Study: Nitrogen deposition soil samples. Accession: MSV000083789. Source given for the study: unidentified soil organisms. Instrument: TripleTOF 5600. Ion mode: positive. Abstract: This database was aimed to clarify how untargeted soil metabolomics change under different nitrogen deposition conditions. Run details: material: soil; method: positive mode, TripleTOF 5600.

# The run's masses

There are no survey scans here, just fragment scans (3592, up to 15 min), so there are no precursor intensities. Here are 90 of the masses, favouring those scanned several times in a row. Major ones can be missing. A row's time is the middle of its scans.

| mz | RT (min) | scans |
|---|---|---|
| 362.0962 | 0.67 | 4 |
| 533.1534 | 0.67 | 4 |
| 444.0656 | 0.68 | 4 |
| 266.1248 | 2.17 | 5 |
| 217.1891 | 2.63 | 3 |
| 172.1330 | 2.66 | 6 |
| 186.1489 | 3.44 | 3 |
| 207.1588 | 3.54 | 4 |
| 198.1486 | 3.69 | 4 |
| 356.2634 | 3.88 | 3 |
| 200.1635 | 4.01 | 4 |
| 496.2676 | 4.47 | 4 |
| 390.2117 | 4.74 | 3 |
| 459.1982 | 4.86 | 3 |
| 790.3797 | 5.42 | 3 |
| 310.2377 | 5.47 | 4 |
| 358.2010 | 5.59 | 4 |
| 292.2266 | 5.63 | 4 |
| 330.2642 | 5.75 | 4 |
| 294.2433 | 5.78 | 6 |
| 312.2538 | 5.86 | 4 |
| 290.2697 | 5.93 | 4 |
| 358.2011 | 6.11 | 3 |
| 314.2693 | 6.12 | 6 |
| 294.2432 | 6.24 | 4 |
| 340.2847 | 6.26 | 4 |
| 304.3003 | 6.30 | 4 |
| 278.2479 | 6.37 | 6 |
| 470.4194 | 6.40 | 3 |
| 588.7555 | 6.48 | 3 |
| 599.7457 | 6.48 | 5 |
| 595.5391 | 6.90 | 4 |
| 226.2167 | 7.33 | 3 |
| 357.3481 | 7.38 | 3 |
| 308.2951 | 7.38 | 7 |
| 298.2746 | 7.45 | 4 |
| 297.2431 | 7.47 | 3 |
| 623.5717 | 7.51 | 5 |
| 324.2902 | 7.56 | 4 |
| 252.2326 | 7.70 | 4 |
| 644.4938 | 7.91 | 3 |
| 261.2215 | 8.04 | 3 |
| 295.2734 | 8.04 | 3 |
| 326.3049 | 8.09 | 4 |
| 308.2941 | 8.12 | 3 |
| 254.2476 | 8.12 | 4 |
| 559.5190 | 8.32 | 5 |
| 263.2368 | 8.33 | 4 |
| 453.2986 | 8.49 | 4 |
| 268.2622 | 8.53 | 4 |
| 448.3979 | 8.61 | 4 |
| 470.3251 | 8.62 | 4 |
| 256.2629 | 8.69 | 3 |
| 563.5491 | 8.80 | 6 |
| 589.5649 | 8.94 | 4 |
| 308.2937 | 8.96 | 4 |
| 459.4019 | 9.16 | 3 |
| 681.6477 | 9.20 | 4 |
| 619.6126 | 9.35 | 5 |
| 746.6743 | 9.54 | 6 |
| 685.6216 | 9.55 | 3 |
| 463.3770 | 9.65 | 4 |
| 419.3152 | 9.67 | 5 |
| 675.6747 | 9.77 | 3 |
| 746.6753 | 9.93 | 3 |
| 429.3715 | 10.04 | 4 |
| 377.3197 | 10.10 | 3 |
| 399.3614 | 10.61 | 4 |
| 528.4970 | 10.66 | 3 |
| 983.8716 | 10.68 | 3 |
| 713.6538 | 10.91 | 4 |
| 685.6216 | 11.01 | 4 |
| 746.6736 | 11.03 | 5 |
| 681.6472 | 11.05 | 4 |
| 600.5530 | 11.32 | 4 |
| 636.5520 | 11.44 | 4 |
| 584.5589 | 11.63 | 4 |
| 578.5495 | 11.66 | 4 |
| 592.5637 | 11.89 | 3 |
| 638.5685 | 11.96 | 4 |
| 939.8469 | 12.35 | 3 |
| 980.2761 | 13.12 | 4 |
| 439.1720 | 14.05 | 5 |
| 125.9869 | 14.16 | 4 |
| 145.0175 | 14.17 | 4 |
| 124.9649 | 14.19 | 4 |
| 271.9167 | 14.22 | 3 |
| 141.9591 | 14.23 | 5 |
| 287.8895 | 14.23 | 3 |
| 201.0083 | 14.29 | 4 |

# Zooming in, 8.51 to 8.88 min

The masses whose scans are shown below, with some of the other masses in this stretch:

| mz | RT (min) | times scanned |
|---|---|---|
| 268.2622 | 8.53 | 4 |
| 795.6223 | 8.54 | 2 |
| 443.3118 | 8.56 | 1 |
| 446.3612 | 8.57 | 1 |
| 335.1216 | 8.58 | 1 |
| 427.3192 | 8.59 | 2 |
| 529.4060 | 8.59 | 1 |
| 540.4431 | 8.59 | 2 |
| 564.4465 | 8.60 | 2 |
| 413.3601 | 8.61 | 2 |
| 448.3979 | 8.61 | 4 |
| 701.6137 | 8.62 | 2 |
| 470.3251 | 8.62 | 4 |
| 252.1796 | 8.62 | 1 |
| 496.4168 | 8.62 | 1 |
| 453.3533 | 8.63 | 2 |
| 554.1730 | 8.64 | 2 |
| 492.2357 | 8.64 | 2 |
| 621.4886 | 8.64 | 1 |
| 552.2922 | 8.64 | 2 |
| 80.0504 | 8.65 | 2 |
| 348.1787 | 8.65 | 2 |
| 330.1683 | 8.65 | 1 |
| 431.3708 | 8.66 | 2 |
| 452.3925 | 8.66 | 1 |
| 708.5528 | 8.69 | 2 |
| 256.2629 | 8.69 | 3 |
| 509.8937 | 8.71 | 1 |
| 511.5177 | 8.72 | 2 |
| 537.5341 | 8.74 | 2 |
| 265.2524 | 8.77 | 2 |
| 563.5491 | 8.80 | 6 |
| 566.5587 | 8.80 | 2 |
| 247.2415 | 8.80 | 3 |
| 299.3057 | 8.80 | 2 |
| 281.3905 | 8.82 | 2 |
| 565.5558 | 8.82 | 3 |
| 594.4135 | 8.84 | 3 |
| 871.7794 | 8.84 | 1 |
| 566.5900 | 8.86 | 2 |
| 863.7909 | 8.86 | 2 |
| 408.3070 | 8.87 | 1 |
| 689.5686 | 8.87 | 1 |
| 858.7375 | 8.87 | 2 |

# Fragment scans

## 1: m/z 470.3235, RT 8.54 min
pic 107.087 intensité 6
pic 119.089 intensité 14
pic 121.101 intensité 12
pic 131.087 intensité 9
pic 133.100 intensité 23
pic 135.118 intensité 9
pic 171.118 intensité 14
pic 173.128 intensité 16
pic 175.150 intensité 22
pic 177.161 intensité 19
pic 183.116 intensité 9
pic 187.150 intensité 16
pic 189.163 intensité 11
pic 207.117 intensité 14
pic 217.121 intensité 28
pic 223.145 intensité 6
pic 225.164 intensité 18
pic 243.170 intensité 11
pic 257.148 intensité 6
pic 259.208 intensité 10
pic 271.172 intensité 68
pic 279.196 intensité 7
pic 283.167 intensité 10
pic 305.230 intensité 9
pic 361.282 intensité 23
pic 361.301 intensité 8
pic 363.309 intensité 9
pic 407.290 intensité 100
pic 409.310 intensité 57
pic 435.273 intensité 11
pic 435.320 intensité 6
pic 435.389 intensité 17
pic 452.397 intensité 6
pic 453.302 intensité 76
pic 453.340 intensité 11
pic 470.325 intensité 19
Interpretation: Tentative composition C29H44NO4+. This ion alone may not settle the call.
Assigned peaks: 107.087 C8H11+; 121.101 C9H13+; 131.087 C10H11+; 133.100 C10H13+; 135.118 C10H15+; 171.118 C13H15+; 183.116 C14H15+; 187.150 C14H19+; 189.163 C14H21+; 207.117 C16H15+; 217.121 C14H17O2+; 225.164 C17H21+; 259.208 C18H27O+; 271.172 C18H23O2+ (C11H21NO2 lost); 279.196 C17H27O3+ (C12H17NO lost); 409.310 C28H41O2+ (CH3NO2 lost); 453.302 C29H41O4+ (NH3 lost); 470.325 C29H44NO4+ precursor

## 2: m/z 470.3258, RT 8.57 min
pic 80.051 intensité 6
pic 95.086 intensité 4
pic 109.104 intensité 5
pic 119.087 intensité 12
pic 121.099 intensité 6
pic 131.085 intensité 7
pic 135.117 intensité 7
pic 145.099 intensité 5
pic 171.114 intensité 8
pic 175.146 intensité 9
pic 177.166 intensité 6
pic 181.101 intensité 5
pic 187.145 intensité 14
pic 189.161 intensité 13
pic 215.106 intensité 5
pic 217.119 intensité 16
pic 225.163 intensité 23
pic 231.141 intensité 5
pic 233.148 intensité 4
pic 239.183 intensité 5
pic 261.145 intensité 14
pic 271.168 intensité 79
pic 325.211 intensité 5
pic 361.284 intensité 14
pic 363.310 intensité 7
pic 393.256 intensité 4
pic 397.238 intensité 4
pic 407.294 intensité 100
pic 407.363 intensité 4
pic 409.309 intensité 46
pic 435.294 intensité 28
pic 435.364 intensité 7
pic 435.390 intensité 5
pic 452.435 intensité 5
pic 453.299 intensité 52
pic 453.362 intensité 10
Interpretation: Tentative composition C29H44NO4+. This ion alone may not settle the call.
Assigned peaks: 95.086 C7H11+; 131.085 C10H11+; 135.117 C10H15+; 181.101 C14H13+; 215.106 C14H15O2+; 225.163 C17H21+; 271.168 C18H23O2+ (C11H21NO2 lost); 397.238 C25H33O4+ (C4H11N lost); 407.294 C28H39O2+ (CH5NO2 lost); 409.309 C28H41O2+ (CH3NO2 lost); 453.299 C29H41O4+ (NH3 lost)

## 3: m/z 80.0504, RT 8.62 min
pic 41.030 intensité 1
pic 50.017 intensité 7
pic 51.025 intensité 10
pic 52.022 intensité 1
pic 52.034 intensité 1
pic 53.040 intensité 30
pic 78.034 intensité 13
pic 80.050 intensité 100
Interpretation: Ion formula C5H6N+; adduct and structure open.

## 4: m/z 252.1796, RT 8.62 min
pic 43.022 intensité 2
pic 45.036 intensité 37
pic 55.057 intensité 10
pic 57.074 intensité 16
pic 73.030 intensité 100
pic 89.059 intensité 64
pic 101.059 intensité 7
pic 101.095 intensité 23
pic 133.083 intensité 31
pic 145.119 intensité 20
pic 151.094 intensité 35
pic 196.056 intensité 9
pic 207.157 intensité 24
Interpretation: Fragments with one fitting formula: 89.059 C4H9O2+. Possible markers: 89.059 (polyethylene glycol unit). No formula scored well. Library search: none.

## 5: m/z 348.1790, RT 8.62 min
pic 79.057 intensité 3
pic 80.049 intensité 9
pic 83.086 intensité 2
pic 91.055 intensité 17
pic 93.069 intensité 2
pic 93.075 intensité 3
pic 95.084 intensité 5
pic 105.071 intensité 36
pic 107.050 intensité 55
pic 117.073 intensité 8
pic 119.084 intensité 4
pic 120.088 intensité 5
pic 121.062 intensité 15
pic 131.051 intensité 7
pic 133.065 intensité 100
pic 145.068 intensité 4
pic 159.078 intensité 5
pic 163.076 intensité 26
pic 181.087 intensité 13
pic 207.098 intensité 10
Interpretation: Ion C19H26NO5+, likely [M+NH4]+ of C19H22O5; structure open.
Structure candidates for C19H22O5 [M+NH4]+, most likely first: OCC(O)COc1ccc(Cc2ccc(OCC3CO3)cc2)cc1 (0.13); OCC(O)COc1ccccc1Cc1ccccc1OCC1CO1 (0.06); OCC(O)COc1ccccc1Cc1ccc(OCC2CO2)cc1 (0.05); something else (0.76)
Assigned peaks: 91.055 C7H7+; 95.084 C7H11+; 105.071 C8H9+; 107.050 C7H7O+; 133.065 C9H9O+; 163.076 C10H11O2+ (C9H15NO3 lost); 181.087 C10H13O3+ (C9H13NO2 lost)

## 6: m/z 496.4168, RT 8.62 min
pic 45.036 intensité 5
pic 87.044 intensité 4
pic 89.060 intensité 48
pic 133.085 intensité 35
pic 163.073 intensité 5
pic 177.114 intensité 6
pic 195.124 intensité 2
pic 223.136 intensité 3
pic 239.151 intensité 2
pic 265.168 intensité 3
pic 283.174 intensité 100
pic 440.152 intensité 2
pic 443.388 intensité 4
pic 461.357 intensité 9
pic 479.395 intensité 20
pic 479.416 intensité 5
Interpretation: Ion C26H58NO7+, likely [M+NH4]+ of C26H54O7; structure open.
Assigned peaks: 87.044 C4H7O2+; 283.174 C12H27O7+; 479.395 C26H55O7+ (NH3 lost)

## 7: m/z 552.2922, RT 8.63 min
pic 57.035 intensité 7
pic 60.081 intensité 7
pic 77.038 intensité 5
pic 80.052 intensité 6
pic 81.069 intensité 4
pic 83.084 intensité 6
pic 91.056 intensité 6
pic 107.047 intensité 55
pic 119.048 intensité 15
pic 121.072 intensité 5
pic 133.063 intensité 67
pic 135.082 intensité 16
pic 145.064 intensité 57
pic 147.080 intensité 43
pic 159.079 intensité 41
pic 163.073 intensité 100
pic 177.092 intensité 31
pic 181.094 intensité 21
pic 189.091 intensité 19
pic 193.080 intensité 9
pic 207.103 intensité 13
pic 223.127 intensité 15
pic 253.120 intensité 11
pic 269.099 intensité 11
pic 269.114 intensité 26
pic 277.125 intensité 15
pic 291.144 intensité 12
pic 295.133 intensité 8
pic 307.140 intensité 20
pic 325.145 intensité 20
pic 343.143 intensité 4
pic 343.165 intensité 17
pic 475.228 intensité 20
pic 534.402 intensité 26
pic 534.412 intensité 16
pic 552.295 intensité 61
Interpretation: Fragments with one fitting formula: 83.084 C6H11+, 60.081 C3H10N+. No formula scored well. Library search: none.

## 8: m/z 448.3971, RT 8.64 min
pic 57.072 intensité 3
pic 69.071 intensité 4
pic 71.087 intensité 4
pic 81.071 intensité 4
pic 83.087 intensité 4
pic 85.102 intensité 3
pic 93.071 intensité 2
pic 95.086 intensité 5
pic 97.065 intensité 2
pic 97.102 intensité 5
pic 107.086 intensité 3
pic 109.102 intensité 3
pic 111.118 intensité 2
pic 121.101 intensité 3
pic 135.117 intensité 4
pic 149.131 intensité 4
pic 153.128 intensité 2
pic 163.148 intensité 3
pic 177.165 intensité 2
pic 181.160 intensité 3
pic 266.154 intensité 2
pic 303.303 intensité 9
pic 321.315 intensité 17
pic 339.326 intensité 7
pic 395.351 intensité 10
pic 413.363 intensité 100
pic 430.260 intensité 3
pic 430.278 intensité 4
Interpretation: Tentatively the lipid MG 22:0;O (C25H50O5, [M+NH4]+).
Assigned peaks: 69.071 C5H9+; 83.087 C6H11+; 95.086 C7H11+; 97.102 C7H13+; 135.117 C10H15+; 303.303 C22H39+; 321.315 C22H41O+; 339.326 C22H43O2+; 395.351 C25H47O3+ (2 H2O + NH3 lost); 413.363 C25H49O4+ (H2O + NH3 lost)

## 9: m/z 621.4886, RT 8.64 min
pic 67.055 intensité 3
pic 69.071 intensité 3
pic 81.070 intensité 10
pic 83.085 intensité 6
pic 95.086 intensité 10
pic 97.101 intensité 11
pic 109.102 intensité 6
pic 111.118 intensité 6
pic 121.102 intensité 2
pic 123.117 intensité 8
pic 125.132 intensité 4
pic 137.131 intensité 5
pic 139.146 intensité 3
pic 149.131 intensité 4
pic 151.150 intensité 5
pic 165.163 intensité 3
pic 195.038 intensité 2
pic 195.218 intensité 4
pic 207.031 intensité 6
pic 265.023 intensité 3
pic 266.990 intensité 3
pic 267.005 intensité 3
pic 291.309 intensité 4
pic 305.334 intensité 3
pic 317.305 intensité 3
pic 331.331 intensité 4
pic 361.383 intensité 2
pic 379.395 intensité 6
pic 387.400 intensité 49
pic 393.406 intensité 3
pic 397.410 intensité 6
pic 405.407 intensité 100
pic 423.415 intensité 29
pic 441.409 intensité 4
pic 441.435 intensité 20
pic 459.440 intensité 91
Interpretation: Ion formula C34H69O9+; adduct and structure open. Some main peaks are unassigned, so the spectrum may be mixed.

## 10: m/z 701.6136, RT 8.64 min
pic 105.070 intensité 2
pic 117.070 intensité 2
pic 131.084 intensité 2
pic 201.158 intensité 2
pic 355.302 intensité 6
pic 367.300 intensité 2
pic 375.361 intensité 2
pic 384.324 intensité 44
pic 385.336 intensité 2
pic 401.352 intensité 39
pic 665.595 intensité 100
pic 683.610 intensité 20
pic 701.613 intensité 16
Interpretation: [M+H]+ of C44H80N2O4; a weak lead is CCCCCCC(O)CCCCCCCCCCC(=O)NCc1cccc(CNC(=O)CCCCCCCCCCC(O)CCCCCC)c1 or something close to it. Likely class: Fatty Acyls.
Assigned peaks: 355.302 C25H39O+; 401.352 C26H45N2O+; 665.595 C44H77N2O2+ (2 H2O lost); 683.610 C44H79N2O3+ (H2O lost); 701.613 C44H81N2O4+ precursor

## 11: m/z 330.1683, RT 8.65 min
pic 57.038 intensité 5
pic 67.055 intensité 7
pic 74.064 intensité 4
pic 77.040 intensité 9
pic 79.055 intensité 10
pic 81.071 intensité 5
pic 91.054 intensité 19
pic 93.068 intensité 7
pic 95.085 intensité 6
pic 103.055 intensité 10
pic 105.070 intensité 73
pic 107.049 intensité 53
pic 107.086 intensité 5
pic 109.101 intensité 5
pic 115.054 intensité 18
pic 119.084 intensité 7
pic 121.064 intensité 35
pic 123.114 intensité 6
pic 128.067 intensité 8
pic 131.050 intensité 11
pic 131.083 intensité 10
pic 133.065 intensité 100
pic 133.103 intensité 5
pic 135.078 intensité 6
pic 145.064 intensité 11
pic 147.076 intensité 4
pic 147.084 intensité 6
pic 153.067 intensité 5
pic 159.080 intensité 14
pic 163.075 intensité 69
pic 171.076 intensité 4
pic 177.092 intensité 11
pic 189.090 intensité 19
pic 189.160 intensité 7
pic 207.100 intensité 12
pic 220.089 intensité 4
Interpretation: [M+NH4]+ of C19H20O4; a weak lead is c1cc(OCC2CO2)ccc1Cc1ccc(OCC2CO2)cc1 or something close to it.
Structure candidates for C19H20O4 [M+NH4]+, most likely first: c1cc(OCC2CO2)ccc1Cc1ccc(OCC2CO2)cc1 (0.30); c1ccc(OCC2CO2)c(Cc2ccccc2OCC2CO2)c1 (0.12); c1ccc(OCC2CO2)c(Cc2ccc(OCC3CO3)cc2)c1 (0.07); something else (0.51)
Assigned peaks: 67.055 C5H7+; 77.040 C6H5+; 79.055 C6H7+; 81.071 C6H9+; 91.054 C7H7+; 95.085 C7H11+; 103.055 C8H7+; 105.070 C8H9+; 107.049 C7H7O+; 107.086 C8H11+; 109.101 C8H13+; 115.054 C9H7+; 119.084 C9H11+; 121.064 C8H9O+; 131.050 C9H7O+ (C10H17NO3 lost); 133.065 C9H9O+ (C10H15NO3 lost); 145.064 C10H9O+ (C9H15NO3 lost); 159.080 C11H11O+ (C8H13NO3 lost); 163.075 C10H11O2+ (C9H13NO2 lost); 177.092 C11H13O2+ (C8H11NO2 lost); 189.090 C12H13O2+ (C7H11NO2 lost); 207.100 C12H15O3+ (C7H9NO lost)

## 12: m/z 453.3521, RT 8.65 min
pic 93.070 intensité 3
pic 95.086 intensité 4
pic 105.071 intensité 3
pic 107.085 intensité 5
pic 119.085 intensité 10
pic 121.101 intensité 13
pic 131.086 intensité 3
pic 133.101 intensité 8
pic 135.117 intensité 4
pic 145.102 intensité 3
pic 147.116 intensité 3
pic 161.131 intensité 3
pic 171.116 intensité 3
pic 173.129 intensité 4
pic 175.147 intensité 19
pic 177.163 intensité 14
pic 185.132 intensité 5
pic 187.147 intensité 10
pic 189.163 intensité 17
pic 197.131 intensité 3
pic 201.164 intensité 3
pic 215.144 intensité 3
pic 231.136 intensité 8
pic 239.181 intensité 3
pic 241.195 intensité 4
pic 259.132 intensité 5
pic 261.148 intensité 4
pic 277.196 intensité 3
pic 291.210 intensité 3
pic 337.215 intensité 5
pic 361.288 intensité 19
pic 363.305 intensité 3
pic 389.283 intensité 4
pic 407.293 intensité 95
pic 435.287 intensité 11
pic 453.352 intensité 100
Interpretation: Elutes with scan 8, and the two masses fit one molecule, C25H50O5, as [M+NH4]+ there and [M+Na]+ here. The ion is then C25H50NaO5+.

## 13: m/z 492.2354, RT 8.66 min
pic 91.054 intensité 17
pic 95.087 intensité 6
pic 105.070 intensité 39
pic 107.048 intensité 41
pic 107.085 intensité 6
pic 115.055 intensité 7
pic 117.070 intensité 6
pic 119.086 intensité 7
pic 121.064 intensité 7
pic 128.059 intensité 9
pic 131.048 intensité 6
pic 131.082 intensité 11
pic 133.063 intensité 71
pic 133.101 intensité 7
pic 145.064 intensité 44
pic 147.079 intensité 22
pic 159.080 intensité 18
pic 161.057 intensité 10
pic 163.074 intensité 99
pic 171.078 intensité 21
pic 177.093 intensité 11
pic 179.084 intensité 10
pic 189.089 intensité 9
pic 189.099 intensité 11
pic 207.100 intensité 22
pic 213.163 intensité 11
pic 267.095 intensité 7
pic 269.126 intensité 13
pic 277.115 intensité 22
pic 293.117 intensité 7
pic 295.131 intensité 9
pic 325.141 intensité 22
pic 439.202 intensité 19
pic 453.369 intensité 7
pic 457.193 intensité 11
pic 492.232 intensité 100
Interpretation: Fragments with one fitting formula: 133.101 C10H13+, 119.086 C9H11+, 117.070 C9H9+, 95.087 C7H11+. No formula scored well. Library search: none.

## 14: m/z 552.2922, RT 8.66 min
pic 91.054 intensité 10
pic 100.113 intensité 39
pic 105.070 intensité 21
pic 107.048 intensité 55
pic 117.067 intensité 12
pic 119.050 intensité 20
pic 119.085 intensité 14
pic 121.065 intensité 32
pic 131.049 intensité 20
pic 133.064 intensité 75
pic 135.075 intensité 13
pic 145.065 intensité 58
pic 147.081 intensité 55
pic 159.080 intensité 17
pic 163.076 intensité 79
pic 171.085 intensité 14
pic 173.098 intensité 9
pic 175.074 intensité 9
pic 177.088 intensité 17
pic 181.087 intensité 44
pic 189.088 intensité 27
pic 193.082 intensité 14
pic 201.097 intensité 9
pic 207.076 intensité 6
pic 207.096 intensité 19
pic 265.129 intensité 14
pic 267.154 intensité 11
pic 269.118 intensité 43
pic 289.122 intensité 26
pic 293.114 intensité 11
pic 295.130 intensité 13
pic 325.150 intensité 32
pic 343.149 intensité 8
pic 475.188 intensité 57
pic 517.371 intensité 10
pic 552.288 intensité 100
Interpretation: Fragments with one fitting formula: 100.113 C6H14N+. No formula scored well. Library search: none.

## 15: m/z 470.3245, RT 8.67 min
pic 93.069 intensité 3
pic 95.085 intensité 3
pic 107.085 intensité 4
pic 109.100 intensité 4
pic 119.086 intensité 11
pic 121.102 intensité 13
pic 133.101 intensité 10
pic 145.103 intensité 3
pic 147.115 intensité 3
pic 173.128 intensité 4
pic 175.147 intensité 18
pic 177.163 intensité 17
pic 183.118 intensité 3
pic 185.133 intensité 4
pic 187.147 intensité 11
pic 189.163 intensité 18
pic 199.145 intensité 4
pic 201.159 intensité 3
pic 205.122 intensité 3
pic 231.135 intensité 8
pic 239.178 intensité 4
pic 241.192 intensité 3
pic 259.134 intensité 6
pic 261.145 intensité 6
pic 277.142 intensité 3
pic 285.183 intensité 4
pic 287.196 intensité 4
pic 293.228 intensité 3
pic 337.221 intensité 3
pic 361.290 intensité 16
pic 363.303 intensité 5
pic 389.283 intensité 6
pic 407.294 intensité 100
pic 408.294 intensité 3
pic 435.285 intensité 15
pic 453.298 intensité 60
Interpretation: Tentative composition C29H44NO4+. This ion alone may not settle the call.
Assigned peaks: 107.085 C8H11+; 119.086 C9H11+; 121.102 C9H13+; 133.101 C10H13+; 175.147 C13H19+; 177.163 C13H21+; 187.147 C14H19+; 189.163 C14H21+; 259.134 C16H19O3+; 361.290 C27H37+ (C2H7NO4 lost); 363.303 C27H39+ (C2H5NO4 lost); 389.283 C28H37O+; 407.294 C28H39O2+ (CH5NO2 lost); 453.298 C29H41O4+ (NH3 lost)

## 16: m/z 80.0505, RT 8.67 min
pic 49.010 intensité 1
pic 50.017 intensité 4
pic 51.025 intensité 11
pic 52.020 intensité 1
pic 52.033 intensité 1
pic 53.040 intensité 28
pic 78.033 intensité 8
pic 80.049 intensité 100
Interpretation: Ion formula C5H6N+; adduct and structure open.

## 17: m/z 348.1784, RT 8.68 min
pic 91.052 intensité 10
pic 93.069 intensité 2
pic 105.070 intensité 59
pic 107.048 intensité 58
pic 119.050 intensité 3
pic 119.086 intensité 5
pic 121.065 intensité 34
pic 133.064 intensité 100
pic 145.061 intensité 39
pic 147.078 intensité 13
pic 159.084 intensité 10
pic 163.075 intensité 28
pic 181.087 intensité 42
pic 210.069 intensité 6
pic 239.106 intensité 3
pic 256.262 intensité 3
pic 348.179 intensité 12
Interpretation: Ion C19H26NO5+, likely [M+NH4]+ of C19H22O5; structure open.
Structure candidates for C19H22O5 [M+NH4]+, most likely first: OCC(O)COc1ccc(Cc2ccc(OCC3CO3)cc2)cc1 (0.13); OCC(O)COc1ccccc1Cc1ccccc1OCC1CO1 (0.06); OCC(O)COc1ccccc1Cc1ccc(OCC2CO2)cc1 (0.05); something else (0.76)
Assigned peaks: 105.070 C8H9+; 107.048 C7H7O+; 119.086 C9H11+; 121.065 C8H9O+; 133.064 C9H9O+; 163.075 C10H11O2+ (C9H15NO3 lost); 181.087 C10H13O3+ (C9H13NO2 lost); 348.179 C19H26NO5+ precursor

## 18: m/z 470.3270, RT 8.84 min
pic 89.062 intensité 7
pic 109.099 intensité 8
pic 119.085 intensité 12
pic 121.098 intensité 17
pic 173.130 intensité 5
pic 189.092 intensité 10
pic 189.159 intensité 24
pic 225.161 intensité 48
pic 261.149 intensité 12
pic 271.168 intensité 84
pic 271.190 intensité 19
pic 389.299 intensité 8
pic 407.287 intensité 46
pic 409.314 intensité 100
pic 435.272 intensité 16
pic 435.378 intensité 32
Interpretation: Tentative composition C29H44NO4+. Some main peaks are unassigned, so the spectrum may be mixed.

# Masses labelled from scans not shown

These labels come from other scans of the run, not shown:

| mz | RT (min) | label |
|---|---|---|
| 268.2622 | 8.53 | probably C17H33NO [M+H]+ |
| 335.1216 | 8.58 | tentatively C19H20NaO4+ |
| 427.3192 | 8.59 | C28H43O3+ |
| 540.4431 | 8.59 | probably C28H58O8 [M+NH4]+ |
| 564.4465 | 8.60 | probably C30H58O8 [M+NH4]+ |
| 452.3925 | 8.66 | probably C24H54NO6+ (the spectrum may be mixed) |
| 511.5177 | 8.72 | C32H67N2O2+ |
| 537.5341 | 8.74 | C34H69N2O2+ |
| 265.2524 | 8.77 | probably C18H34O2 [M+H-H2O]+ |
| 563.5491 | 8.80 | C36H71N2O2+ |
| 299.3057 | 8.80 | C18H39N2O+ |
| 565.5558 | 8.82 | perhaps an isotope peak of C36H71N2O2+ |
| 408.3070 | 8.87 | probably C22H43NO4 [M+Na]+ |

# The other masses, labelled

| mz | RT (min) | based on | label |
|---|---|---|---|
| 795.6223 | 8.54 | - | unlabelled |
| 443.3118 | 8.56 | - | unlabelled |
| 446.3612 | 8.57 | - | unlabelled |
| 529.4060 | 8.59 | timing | probably [M+H-H2O]+ of the molecule that gives 564.4465 (C30H58O8) |
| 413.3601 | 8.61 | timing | probably [M+H-H2O]+ of the molecule that gives 448.3979 (tentatively MG 22:0;O) |
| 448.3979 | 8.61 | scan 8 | tentatively MG 22:0;O, C25H50O5 [M+NH4]+ |
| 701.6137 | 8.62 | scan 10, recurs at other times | tentatively CCCCCCC(O)CCCCCCCCCCC(=O)NCc1cccc(CNC(=O)CCCCCCCCCCC(O)CCCCCC)c1 or an isomer, C44H80N2O4 [M+H]+, usually a lab contaminant (perhaps background, or a peak's tail) |
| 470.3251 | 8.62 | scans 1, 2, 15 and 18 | tentatively C29H44NO4+ |
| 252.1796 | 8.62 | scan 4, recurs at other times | unlabelled (perhaps background, or a peak's tail) |
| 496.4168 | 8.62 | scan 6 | probably C26H54O7 [M+NH4]+ |
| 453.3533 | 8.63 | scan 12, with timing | probably [M+Na]+ of the molecule that gives 448.3979 (tentatively MG 22:0;O) |
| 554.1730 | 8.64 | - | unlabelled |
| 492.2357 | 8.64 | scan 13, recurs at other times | unlabelled (perhaps background, or a peak's tail) |
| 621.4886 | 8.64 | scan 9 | probably C34H69O9+ (the spectrum may be mixed) |
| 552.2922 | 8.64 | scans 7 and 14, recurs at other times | unlabelled (perhaps background, or a peak's tail) |
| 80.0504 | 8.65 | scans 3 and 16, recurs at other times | probably C5H6N+ (perhaps background, or a peak's tail) |
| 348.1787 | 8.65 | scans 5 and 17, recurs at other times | probably C19H22O5 [M+NH4]+ (perhaps background, or a peak's tail) |
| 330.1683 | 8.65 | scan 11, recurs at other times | tentatively c1cc(OCC2CO2)ccc1Cc1ccc(OCC2CO2)cc1 or an isomer, C19H20O4 [M+NH4]+, usually a lab contaminant (perhaps background, or a peak's tail) |
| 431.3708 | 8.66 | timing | probably [M+H]+ of the molecule that gives 448.3979 (tentatively MG 22:0;O) |
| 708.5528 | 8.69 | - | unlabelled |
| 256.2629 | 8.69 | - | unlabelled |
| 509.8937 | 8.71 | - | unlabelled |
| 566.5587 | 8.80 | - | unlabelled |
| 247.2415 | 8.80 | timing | probably [M+H-2H2O]+ of the molecule that gives 265.2524 (C18H34O2) |
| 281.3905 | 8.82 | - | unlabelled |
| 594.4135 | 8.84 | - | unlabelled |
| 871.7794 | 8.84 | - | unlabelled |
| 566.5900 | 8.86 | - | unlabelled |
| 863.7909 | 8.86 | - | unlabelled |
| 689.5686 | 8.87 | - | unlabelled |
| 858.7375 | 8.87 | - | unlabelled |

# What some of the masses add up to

- At 8.60 min, 2 masses probably come from one molecule, C30H58O8: 564.4465 [M+NH4]+ and 529.4060 [M+H-H2O]+.
- At 8.61 min, 4 masses probably come from one molecule, tentatively MG 22:0;O (C25H50O5): 448.3979 [M+NH4]+, 431.3708 [M+H]+, 453.3533 [M+Na]+ and 413.3601 [M+H-H2O]+.
- At 8.77 min, 2 masses probably come from one molecule, C18H34O2: 265.2524 [M+H-H2O]+ and 247.2415 [M+H-2H2O]+.